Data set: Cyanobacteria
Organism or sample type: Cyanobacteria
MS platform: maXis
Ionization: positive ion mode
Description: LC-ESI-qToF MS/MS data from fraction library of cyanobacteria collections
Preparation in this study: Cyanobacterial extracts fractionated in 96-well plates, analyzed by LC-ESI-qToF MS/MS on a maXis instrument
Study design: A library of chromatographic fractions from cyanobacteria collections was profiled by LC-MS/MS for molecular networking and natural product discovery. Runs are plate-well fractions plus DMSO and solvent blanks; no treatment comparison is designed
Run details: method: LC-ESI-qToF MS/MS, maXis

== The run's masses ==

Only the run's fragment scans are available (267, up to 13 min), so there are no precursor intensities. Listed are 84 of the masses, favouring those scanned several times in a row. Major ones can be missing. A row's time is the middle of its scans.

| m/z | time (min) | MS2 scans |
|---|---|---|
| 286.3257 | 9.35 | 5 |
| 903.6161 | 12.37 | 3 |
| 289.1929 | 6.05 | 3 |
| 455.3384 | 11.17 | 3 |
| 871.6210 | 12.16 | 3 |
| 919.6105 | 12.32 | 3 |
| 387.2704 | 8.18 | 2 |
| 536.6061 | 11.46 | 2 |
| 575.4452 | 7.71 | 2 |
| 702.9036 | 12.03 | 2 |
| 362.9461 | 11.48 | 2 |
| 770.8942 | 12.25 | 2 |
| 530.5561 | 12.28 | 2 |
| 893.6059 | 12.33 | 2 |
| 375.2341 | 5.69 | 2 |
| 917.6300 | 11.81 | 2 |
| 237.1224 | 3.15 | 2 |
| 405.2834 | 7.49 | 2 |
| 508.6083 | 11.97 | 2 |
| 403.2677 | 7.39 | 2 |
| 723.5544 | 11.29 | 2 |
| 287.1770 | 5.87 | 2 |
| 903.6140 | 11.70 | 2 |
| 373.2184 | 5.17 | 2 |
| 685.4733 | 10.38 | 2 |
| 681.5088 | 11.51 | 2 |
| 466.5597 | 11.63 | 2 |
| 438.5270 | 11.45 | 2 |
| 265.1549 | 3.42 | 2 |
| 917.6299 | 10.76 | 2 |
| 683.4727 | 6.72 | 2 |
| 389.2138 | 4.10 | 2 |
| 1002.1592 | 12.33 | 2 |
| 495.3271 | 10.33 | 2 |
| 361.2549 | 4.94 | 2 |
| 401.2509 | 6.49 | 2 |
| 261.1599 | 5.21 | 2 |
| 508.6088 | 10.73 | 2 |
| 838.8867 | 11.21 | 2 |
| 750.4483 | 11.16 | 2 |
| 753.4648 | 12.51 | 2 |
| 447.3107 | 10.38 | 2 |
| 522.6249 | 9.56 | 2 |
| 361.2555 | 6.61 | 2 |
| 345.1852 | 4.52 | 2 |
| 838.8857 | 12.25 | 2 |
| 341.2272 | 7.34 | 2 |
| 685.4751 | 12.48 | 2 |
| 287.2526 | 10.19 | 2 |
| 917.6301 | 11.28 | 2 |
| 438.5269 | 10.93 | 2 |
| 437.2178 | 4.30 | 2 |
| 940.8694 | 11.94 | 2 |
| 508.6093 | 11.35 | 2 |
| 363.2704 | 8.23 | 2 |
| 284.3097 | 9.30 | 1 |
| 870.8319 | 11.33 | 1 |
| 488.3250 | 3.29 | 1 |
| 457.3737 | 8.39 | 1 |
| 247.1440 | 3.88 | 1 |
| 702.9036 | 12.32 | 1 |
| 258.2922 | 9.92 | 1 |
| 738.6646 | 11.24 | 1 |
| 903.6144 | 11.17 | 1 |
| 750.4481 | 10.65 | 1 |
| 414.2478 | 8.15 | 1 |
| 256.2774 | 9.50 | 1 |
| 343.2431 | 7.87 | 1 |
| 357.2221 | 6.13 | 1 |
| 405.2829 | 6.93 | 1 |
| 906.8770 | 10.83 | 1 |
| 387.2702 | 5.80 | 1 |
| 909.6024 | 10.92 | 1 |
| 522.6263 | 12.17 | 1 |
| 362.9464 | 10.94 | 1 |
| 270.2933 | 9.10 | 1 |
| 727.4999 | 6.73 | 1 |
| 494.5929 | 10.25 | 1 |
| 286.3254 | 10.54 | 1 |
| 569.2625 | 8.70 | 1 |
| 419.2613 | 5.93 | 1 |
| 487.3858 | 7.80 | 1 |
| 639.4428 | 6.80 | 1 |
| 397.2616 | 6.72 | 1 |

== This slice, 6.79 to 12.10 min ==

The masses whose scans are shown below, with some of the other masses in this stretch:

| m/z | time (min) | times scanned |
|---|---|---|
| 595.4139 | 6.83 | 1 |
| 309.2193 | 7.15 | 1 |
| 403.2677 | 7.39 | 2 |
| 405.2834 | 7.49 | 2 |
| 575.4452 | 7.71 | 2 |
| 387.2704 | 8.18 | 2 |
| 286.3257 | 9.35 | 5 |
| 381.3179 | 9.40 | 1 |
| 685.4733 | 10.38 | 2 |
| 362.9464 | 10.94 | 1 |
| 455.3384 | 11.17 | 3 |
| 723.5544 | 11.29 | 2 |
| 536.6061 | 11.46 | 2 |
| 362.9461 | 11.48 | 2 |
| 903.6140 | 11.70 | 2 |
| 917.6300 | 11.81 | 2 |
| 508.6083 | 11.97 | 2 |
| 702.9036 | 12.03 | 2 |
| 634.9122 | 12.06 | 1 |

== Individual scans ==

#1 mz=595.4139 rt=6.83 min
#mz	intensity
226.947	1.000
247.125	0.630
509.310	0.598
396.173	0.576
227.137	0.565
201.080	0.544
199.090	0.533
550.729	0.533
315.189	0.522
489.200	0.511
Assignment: Tentative composition C32H60NaO8+. A better scan would help confirm this.

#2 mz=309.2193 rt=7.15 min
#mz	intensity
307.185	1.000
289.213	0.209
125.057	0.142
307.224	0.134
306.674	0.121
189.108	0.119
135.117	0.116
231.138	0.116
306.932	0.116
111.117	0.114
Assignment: Tentative composition C20H30NaO+. This ion alone may not settle the call.

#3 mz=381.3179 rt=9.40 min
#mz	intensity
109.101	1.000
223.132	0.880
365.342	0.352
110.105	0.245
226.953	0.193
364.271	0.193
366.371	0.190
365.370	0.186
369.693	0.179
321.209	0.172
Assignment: Tentative composition C27H41O+. A better scan would help confirm this.

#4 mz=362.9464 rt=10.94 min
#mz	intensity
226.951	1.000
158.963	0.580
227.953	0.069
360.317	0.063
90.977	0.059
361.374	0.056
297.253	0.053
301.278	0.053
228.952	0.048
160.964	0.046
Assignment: Reads as inorganic or metal-containing ion.

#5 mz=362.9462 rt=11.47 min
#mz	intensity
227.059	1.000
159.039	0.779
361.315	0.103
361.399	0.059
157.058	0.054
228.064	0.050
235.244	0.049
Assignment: Reads as inorganic or metal-containing ion. A better scan would help confirm this.

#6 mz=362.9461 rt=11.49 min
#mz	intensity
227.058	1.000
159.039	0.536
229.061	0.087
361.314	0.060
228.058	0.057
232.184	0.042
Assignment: Reads as inorganic or metal-containing ion. A better scan would help confirm this.

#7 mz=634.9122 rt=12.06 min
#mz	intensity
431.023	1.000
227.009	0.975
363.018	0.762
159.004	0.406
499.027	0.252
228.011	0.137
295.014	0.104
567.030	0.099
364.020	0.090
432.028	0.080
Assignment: Reads as inorganic or metal-containing ion. A better scan would help confirm this.

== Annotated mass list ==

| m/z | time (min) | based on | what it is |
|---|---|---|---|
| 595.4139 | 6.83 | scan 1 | tentatively C32H60NaO8+ |
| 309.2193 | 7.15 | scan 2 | tentatively C20H30NaO+ |
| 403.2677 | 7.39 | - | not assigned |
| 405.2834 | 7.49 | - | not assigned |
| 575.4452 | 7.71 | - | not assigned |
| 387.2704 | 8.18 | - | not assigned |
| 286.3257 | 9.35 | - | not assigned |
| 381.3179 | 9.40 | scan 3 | tentatively C27H41O+ |
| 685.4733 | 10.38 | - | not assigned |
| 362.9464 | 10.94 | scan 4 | probably an inorganic or metal-containing ion |
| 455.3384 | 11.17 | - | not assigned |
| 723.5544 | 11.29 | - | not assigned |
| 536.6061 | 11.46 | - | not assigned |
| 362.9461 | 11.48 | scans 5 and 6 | probably an inorganic or metal-containing ion |
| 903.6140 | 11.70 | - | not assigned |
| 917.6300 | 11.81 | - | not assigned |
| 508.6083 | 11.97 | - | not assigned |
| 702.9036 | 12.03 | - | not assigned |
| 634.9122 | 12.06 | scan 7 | probably an inorganic or metal-containing ion |